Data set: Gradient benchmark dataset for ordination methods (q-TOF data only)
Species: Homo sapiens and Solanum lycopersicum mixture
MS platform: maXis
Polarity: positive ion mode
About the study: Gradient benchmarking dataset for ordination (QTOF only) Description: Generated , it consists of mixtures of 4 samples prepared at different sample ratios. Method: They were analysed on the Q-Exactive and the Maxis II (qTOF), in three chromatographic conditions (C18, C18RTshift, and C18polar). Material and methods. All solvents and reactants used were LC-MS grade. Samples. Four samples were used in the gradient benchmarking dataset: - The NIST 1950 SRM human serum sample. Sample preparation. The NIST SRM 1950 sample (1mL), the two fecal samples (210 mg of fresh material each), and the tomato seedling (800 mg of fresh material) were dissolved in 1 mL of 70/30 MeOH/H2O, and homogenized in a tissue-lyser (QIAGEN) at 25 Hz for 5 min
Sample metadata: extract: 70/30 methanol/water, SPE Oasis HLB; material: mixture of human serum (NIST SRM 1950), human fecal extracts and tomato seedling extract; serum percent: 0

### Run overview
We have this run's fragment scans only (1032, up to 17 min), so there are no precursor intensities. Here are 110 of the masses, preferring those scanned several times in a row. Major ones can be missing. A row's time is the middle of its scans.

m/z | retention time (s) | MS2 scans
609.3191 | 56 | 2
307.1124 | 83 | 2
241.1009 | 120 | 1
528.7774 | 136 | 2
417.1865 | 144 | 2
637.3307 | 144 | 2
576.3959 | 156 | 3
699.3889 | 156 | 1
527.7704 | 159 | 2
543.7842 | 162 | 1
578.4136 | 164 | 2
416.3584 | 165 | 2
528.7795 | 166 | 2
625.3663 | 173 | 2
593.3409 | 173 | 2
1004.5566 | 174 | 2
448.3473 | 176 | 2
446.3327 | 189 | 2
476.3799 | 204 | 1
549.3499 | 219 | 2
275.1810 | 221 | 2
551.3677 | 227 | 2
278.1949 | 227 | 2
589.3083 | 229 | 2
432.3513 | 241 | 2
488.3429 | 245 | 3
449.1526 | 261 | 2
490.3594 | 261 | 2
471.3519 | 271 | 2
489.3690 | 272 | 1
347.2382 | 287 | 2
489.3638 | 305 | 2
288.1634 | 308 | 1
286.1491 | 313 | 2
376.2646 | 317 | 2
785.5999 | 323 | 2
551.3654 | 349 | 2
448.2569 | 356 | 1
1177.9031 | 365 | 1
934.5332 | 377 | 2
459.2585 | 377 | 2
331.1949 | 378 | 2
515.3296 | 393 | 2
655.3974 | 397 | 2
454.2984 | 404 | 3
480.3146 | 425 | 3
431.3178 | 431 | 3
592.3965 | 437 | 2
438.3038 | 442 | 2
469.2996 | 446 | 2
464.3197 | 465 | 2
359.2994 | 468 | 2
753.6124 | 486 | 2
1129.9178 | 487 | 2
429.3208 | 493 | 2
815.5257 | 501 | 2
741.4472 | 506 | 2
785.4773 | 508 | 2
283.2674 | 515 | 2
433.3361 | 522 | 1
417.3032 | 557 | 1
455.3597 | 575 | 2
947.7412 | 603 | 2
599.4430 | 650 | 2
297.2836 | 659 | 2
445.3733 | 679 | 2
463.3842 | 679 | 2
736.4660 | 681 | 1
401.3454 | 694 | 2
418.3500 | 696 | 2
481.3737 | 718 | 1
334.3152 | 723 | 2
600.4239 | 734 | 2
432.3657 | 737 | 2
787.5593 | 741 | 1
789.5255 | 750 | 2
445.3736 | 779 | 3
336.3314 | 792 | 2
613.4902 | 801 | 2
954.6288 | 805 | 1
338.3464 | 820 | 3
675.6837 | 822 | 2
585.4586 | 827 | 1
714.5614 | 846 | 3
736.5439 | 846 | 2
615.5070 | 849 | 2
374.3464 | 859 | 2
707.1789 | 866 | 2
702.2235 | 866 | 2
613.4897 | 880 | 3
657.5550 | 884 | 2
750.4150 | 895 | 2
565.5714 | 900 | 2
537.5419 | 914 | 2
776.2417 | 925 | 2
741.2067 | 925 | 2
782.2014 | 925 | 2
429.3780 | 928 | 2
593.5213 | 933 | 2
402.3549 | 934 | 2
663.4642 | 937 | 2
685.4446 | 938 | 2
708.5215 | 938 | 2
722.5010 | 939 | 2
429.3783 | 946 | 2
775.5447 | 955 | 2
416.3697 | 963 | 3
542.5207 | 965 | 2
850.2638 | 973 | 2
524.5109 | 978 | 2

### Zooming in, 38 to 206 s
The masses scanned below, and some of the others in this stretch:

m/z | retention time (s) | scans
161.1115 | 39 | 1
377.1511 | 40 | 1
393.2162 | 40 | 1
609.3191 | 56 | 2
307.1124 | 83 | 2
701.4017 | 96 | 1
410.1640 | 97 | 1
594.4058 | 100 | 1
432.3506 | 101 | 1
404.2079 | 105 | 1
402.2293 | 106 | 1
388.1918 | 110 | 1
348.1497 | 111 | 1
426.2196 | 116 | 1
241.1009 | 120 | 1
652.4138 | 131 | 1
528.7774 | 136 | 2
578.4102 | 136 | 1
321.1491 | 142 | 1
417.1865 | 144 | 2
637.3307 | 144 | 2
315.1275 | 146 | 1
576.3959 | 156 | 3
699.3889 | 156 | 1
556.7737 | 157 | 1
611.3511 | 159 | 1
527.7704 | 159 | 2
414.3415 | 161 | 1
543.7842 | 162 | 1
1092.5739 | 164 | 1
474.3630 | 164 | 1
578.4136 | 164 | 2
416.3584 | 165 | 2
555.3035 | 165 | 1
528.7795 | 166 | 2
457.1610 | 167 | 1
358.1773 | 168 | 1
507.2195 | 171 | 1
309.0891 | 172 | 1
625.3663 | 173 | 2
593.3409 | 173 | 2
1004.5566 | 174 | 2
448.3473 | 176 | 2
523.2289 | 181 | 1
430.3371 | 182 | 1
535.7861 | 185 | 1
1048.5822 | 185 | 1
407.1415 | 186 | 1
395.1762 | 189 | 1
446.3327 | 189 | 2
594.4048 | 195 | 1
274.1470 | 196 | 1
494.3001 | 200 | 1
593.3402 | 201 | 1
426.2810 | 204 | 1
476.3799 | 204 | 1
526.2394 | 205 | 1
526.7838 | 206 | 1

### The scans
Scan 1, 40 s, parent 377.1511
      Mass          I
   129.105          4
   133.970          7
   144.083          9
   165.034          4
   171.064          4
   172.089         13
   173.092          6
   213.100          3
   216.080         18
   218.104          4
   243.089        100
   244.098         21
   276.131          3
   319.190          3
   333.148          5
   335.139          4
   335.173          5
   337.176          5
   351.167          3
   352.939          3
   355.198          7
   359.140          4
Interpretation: [M+H]+ of C17H20N4O6; best candidate, uncertain: Riboflavin, Cc1cc2nc3c(=O)[nH]c(=O)nc-3n(CC(O)C(O)C(O)CO)c2cc1C. Estimated probability 0.63.
Peak assignments: 216.080: C16H10N+; 218.104: C9H16NO5+; 244.098: C14H14NO3+
Structure candidates for C17H20N4O6 [M+H]+, most likely first: Riboflavin, Cc1cc2nc3c(=O)[nH]c(=O)nc-3n(CC(O)C(O)C(O)CO)c2cc1C: 0.63; other: 0.37

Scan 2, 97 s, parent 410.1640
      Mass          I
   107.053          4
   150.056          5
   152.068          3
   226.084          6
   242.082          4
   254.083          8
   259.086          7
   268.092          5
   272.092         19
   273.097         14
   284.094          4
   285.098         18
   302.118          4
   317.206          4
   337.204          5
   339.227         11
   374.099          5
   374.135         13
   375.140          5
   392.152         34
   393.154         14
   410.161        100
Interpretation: C23H24NO6+; most likely C23H23NO6 as [M+H]+. No structure assigned. A better scan would help confirm this. Estimated probability 0.83.
Peak assignments: 150.056: C8H8NO2+; 242.082: C14H12NO3+; 254.083: C15H12NO3+; 272.092: C15H14NO4+; 284.094: C16H14NO4+; 302.118: C20H16NO2+; 374.135: C23H20NO4+ (loss of 2 H2O); 392.152: C23H22NO5+ (loss of H2O); 410.161: C23H24NO6+ (precursor)

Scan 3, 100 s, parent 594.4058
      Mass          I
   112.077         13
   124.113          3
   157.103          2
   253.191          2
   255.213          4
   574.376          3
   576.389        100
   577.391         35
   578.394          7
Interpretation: C33H56NO8+; most likely C33H55NO8 as [M+H]+. No structure assigned. A better scan would help confirm this. Estimated probability 0.72.
Peak assignments: 112.077: C6H10NO+; 576.389: C33H54NO7+ (loss of H2O)
Structure candidates for C33H55NO8 [M+H]+, most likely first: CC1CNC2(OC3CC4C5CCC6CC(OC7OC(CO)C(O)C(O)C7O)CCC6(C)C5CCC4(C)C3C2C)C(O)C1 (in silico): 0.13; other: 0.87

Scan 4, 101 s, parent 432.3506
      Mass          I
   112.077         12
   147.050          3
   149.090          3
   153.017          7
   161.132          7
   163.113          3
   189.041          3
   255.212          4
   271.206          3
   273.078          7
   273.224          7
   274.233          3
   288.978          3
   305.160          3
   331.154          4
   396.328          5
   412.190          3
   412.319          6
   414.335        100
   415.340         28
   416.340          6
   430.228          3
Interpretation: [M+H]+ of C27H45NO3; a weak lead is CC1CNC2C(C)C3C(CC4C5CCC6CC(O)CCC6(C)C5CCC43C)OC2(O)C1 or something close to it. Estimated probability 0.51. Likely class: Steroids and steroid derivatives.
Peak assignments: 112.077: C6H10NO+; 161.132: C12H17+; 273.224: C19H29O+; 396.328: C27H42NO+ (loss of 2 H2O); 414.335: C27H44NO2+ (loss of H2O)
Structure candidates for C27H45NO3 [M+H]+, most likely first: CC1CNC2C(C)C3C(CC4C5CCC6CC(O)CCC6(C)C5CCC43C)OC2(O)C1: 0.18; CC1CNC2(CC1O)OC1CC3C4CCC5CC(O)CCC5(C)C4CCC3(C)C1C2C: 0.06; Peimine, CC1CCC2N(C1)CC1C3CC4C(CC(O)C5CC(O)CCC54C)C3CCC1C2(C)O: 0.03; other: 0.73

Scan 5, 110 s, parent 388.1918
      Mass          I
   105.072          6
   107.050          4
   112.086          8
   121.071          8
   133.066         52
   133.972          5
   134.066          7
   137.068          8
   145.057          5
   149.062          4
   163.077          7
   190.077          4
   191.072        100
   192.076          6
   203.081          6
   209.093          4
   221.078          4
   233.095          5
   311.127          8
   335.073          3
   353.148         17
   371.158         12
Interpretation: C20H26N3O5+; most likely C20H25N3O5 as [M+H]+. No structure assigned. Estimated probability 0.82.
Peak assignments: 107.050: C7H7O+; 112.086: C5H10N3+; 133.066: C9H9O+; 203.081: C11H11N2O2+; 233.095: C17H13O+; 311.127: C19H19O4+ (loss of CH7N3O); 353.148: C20H21N2O4+ (loss of H2O + NH3); 371.158: C20H23N2O5+ (loss of NH3)

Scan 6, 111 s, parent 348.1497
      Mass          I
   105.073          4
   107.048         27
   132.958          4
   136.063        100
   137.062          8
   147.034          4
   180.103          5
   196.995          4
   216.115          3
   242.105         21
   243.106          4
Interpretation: C19H18N5O2+; most likely C19H17N5O2 as [M+H]+. No structure assigned. Estimated probability 0.74.
Peak assignments: 107.048: C7H7O+; 136.063: C5H6N5+; 137.062: C8H9O2+; 242.105: C12H12N5O+

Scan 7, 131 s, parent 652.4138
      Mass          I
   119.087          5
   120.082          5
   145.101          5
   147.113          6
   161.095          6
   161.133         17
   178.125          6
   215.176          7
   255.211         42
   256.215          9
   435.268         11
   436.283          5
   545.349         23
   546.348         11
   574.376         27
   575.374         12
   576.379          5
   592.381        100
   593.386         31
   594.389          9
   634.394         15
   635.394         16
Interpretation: C35H58NO10+; most likely C35H57NO10 as [M+H]+. No structure assigned. Estimated probability 0.85.
Peak assignments: 119.087: C9H11+; 120.082: C8H10N+; 145.101: C11H13+; 161.095: C11H13O+; 161.133: C12H17+; 255.211: C19H27+; 545.349: C32H49O7+; 546.348: C31H48NO7+; 574.376: C33H52NO7+ (loss of C2H6O3); 575.374: C30H55O10+ (loss of C5H3N); 592.381: C33H54NO8+ (loss of C2H4O2); 634.394: C35H56NO9+ (loss of H2O)
Structure candidates for C35H57NO10 [M+H]+, most likely first: CC(=O)OC1CC(CO)CNC12OC1CC3C4CCC5CC(OC6OC(CO)C(O)C(O)C6O)CCC5(C)C4CCC3(C)C1C2C (in silico): 0.21; other: 0.79

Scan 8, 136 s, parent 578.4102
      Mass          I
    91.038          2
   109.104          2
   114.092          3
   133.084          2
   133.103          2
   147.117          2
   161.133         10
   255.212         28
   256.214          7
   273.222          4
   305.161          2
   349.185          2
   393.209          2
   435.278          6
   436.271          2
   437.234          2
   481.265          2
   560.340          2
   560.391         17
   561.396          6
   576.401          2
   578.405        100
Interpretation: [M+H]+ of C33H55NO7; a weak lead is CC1CCC2(NC1)OC1CC3C4CCC5CC(OC6OC(CO)C(O)C(O)C6O)CCC5(C)C4CCC3(C)C1C2C or something close to it. Estimated probability 0.69.
Peak assignments: 91.038: C3H7O3+; 114.092: C6H12NO+; 133.103: C10H13+; 147.117: C11H15+; 161.133: C12H17+; 255.212: C19H27+; 273.222: C19H29O+; 305.161: C14H25O7+; 435.278: C25H39O6+; 436.271: C24H38NO6+; 560.391: C33H54NO6+ (loss of H2O)

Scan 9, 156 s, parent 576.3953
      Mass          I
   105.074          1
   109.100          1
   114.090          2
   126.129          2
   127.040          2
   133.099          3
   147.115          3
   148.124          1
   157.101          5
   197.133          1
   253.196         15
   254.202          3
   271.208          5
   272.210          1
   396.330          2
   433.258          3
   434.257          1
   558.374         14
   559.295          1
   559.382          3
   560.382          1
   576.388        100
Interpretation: Tentative composition C33H54NO7+. Estimated probability 0.69.
Peak assignments: 109.100: C8H13+; 114.090: C6H12NO+; 126.129: C8H16N+; 127.040: C6H7O3+; 133.099: C10H13+; 147.115: C11H15+; 157.101: C12H13+; 197.133: C15H17+; 253.196: C19H25+; 271.208: C19H27O+; 396.330: C27H42NO+; 433.258: C25H37O6+; 434.257: C24H36NO6+; 558.374: C33H52NO6+ (loss of H2O); 576.388: C33H54NO7+ (precursor)
Structure candidates for C33H53NO7 [M+H]+, most likely first: 3beta-{O-glucopyranosyloxy}-22alphaN-spirosol-5-ene, CC1CCC2(NC1)OC1CC3C4CC=C5CC(OC6OC(CO)C(O)C(O)C6O)CCC5(C)C4CCC3(C)C1C2C: 0.50; other: 0.50

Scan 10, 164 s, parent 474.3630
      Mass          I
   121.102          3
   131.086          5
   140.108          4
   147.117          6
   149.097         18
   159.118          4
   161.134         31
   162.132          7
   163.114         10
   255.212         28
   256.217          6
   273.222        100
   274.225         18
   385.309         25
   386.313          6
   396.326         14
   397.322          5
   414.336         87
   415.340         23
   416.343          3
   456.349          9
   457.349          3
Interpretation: Tentative composition C29H48NO4+. Estimated probability 0.85. Likely class: Steroids and steroid derivatives. A better scan would help confirm this.
Peak assignments: 131.086: C10H11+; 147.117: C11H15+; 149.097: C10H13O+; 161.134: C12H17+; 255.212: C19H27+; 273.222: C19H29O+; 385.309: C26H41O2+ (loss of C3H7NO2); 396.326: C27H42NO+ (loss of C2H6O3); 414.336: C27H44NO2+ (loss of C2H4O2); 456.349: C29H46NO3+ (loss of H2O)

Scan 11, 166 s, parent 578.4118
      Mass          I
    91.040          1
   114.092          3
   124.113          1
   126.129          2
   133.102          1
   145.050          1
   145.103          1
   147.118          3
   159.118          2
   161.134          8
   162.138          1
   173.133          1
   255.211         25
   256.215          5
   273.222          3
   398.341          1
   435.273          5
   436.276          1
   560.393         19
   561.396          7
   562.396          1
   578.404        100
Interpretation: C33H56NO7+; most likely C33H55NO7 as [M+H]+. No structure assigned. A better scan would help confirm this. Estimated probability 0.78.
Peak assignments: 114.092: C6H12NO+; 124.113: C8H14N+; 126.129: C8H16N+; 145.103: C11H13+; 147.118: C11H15+; 159.118: C12H15+; 161.134: C12H17+; 173.133: C13H17+; 255.211: C19H27+; 273.222: C19H29O+; 435.273: C25H39O6+; 560.393: C33H54NO6+ (loss of H2O); 578.404: C33H56NO7+ (precursor)
Structure candidates for C33H55NO7 [M+H]+, most likely first: CC1CCC2(NC1)OC1CC3C4CCC5CC(OC6OC(CO)C(O)C(O)C6O)CCC5(C)C4CCC3(C)C1C2C: 0.48; Capsicastrine, CC1CCC(C(C)C2C(O)CC3C4CC=C5CC(OC6OC(CO)C(O)C(O)C6O)CCC5(C)C4CCC32C)NC1: 0.05; other: 0.47

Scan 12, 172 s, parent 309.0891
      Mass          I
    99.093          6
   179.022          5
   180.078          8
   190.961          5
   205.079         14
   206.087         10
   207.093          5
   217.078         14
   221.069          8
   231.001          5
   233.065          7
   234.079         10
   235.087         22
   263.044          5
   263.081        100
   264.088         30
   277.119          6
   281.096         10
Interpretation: [M+H]+ of C17H12N2O4; best candidate, uncertain: Flazin, O=C(O)c1cc2c([nH]c3ccccc32)c(-c2ccc(CO)o2)n1. A better scan would help confirm this. Estimated probability 0.63.
Peak assignments: 217.078: C15H9N2+ (loss of C2H4O4); 221.069: C14H9N2O+ (loss of C3H4O3); 235.087: C15H11N2O+ (loss of C2H2O3); 263.081: C16H11N2O2+ (loss of CH2O2)
Structure candidates for C17H12N2O4 [M+H]+, most likely first: Flazin, O=C(O)c1cc2c([nH]c3ccccc32)c(-c2ccc(CO)o2)n1: 0.63; other: 0.37

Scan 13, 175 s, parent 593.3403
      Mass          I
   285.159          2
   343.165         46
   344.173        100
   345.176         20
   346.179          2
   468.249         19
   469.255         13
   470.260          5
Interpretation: C33H45N4O6+; most likely C33H44N4O6 as [M+H]+. No structure assigned. Estimated probability 0.74. Likely class: Tetrapyrroles and derivatives.
Peak assignments: 469.255: C28H37O6+
Structure candidates for C33H44N4O6 [M+H]+, most likely first: CCC1=C(C)C(Cc2[nH]c(C=C3N=C(CC4NC(=O)C(C)C4CC)C(C)=C3CCC(=O)O)c(CCC(=O)O)c2C)NC1=O (in silico): 0.16; other: 0.84

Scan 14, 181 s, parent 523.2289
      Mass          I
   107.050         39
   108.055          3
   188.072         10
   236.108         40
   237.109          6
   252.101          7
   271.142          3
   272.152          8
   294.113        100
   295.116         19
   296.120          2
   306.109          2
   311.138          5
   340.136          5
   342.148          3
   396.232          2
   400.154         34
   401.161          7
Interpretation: Tentative composition C32H31N2O5+. Estimated probability 0.69.
Peak assignments: 107.050: C7H7O+; 188.072: C11H10NO2+; 236.108: C16H14NO+; 252.101: C16H14NO2+; 294.113: C18H16NO3+; 311.138: C18H19N2O3+; 340.136: C23H18NO2+; 400.154: C25H22NO4+

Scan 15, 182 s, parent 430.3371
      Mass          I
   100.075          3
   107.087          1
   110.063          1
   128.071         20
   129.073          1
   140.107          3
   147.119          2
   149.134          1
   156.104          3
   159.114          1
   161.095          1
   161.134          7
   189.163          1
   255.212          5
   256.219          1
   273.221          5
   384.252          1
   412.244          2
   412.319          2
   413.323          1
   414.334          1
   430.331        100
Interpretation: C27H44NO3+; most likely C27H43NO3 as [M+H]+. No structure assigned. Estimated probability 0.84. Likely class: Steroids and steroid derivatives.
Peak assignments: 100.075: C5H10NO+; 128.071: C6H10NO2+; 140.107: C8H14NO+; 149.134: C11H17+; 161.095: C11H13O+; 189.163: C14H21+; 255.212: C19H27+; 273.221: C19H29O+; 412.319: C27H42NO2+ (loss of H2O); 430.331: C27H44NO3+ (precursor)

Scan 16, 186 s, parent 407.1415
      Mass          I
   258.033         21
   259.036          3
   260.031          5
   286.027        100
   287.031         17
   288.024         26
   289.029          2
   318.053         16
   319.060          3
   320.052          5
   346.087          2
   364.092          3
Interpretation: C20H23ClN2O5, seen as [M+H]+; assigned to Amlodipine metabolite M9, CCOC(=O)c1c(COCCN)nc(C)c(C(=O)OC)c1-c1ccccc1Cl. Some main peaks are unassigned, so the spectrum may be mixed.

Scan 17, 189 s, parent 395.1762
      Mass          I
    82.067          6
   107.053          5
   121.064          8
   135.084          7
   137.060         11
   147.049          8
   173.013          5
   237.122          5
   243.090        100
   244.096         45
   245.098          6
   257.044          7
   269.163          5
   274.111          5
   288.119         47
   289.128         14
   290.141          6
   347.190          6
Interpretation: Tentative composition C21H23N4O4+. Estimated probability 0.53.
Peak assignments: 82.067: C5H8N+; 137.060: C8H9O2+; 237.122: C12H17N2O3+; 288.119: C16H18NO4+; 289.128: C14H17N4O3+

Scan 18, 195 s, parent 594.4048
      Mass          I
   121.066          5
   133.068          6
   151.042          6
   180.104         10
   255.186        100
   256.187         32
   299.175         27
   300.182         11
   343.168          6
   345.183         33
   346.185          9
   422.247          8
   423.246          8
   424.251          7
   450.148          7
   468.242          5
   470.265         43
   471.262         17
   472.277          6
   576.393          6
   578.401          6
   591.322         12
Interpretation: Tentative composition C33H56NO8+. A better scan would help confirm this. Some main peaks are unassigned, so the spectrum may be mixed.

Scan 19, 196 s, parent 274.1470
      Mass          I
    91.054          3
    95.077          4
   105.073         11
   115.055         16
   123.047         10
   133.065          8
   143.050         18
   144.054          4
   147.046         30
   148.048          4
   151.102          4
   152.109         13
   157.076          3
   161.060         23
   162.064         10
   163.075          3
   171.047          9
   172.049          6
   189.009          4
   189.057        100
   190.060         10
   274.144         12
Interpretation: Tentative composition C16H20NO3+.

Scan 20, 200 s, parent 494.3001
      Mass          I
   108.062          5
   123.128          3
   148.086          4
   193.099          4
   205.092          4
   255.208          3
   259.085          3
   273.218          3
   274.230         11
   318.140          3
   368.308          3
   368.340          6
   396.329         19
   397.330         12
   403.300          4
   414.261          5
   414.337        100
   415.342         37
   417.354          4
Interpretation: C27H44NO5S+; most likely C27H43NO5S as [M+H]+. No structure assigned. Estimated probability 0.78.
Peak assignments: 396.329: C27H42NO+ (loss of H2O4S); 414.261: C25H36NO4+; 414.337: C27H44NO2+ (loss of SO3)

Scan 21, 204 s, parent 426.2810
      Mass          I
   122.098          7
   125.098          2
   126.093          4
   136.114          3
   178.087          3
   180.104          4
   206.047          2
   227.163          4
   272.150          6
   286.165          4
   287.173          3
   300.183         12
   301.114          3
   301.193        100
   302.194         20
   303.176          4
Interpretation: Tentative composition C25H36N3O3+. Estimated probability 0.69.
Peak assignments: 122.098: C8H12N+; 180.104: C10H14NO2+

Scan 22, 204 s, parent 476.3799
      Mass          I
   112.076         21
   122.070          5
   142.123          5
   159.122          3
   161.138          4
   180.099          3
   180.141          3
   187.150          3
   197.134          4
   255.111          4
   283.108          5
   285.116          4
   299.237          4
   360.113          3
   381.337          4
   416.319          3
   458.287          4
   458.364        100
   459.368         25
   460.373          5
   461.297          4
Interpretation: The ion is C29H50NO4+. Estimated probability 0.98.
Peak assignments: 112.076: C6H10NO+; 142.123: C8H16NO+; 197.134: C15H17+; 458.364: C29H48NO3+ (loss of H2O)

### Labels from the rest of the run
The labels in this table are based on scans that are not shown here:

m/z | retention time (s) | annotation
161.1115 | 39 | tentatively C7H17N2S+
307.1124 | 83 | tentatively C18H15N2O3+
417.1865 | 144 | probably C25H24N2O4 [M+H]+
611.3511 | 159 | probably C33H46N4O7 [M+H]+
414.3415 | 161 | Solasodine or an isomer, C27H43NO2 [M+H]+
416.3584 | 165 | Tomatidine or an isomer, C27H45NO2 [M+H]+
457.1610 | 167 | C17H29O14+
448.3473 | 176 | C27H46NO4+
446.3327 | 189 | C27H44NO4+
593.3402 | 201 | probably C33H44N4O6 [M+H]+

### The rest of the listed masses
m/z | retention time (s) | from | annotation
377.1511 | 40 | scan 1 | tentatively Riboflavin, C17H20N4O6 [M+H]+
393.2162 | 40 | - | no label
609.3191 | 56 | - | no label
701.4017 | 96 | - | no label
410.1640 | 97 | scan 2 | probably C23H23NO6 [M+H]+
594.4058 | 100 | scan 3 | probably C33H55NO8 [M+H]+
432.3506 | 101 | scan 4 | tentatively CC1CNC2C(C)C3C(CC4C5CCC6CC(O)CCC6(C)C5CCC43C)OC2(O)C1 or an isomer, C27H45NO3 [M+H]+
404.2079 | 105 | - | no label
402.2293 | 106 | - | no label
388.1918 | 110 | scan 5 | probably C20H25N3O5 [M+H]+
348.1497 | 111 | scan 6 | probably C19H17N5O2 [M+H]+
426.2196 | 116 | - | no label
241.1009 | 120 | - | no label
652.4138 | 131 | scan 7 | probably C35H57NO10 [M+H]+
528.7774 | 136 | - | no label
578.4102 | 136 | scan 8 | tentatively CC1CCC2(NC1)OC1CC3C4CCC5CC(OC6OC(CO)C(O)C(O)C6O)CCC5(C)C4CCC3(C)C1C2C or an isomer, C33H55NO7 [M+H]+
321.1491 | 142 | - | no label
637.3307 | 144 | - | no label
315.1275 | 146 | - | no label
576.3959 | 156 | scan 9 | tentatively C33H54NO7+
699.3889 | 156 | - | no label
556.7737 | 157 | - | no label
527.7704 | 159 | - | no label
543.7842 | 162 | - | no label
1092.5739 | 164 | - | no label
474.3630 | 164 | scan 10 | tentatively C29H48NO4+
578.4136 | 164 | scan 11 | probably C33H55NO7 [M+H]+
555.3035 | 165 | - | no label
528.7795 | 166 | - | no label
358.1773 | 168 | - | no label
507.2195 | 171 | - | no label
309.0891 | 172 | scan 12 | tentatively Flazin, C17H12N2O4 [M+H]+
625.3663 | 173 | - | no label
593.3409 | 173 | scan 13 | probably C33H44N4O6 [M+H]+
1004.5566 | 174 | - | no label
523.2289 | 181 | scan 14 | tentatively C32H31N2O5+
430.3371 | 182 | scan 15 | probably C27H43NO3 [M+H]+
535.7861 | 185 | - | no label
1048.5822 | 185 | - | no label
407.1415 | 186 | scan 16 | likely Amlodipine metabolite M9, C20H23ClN2O5 [M+H]+ (the spectrum may be mixed)
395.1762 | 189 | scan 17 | tentatively C21H23N4O4+
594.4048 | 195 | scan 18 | tentatively C33H56NO8+ (the spectrum may be mixed)
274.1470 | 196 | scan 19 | tentatively C16H20NO3+
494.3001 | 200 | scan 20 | probably C27H43NO5S [M+H]+
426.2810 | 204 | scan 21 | tentatively C25H36N3O3+
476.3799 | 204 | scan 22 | C29H50NO4+
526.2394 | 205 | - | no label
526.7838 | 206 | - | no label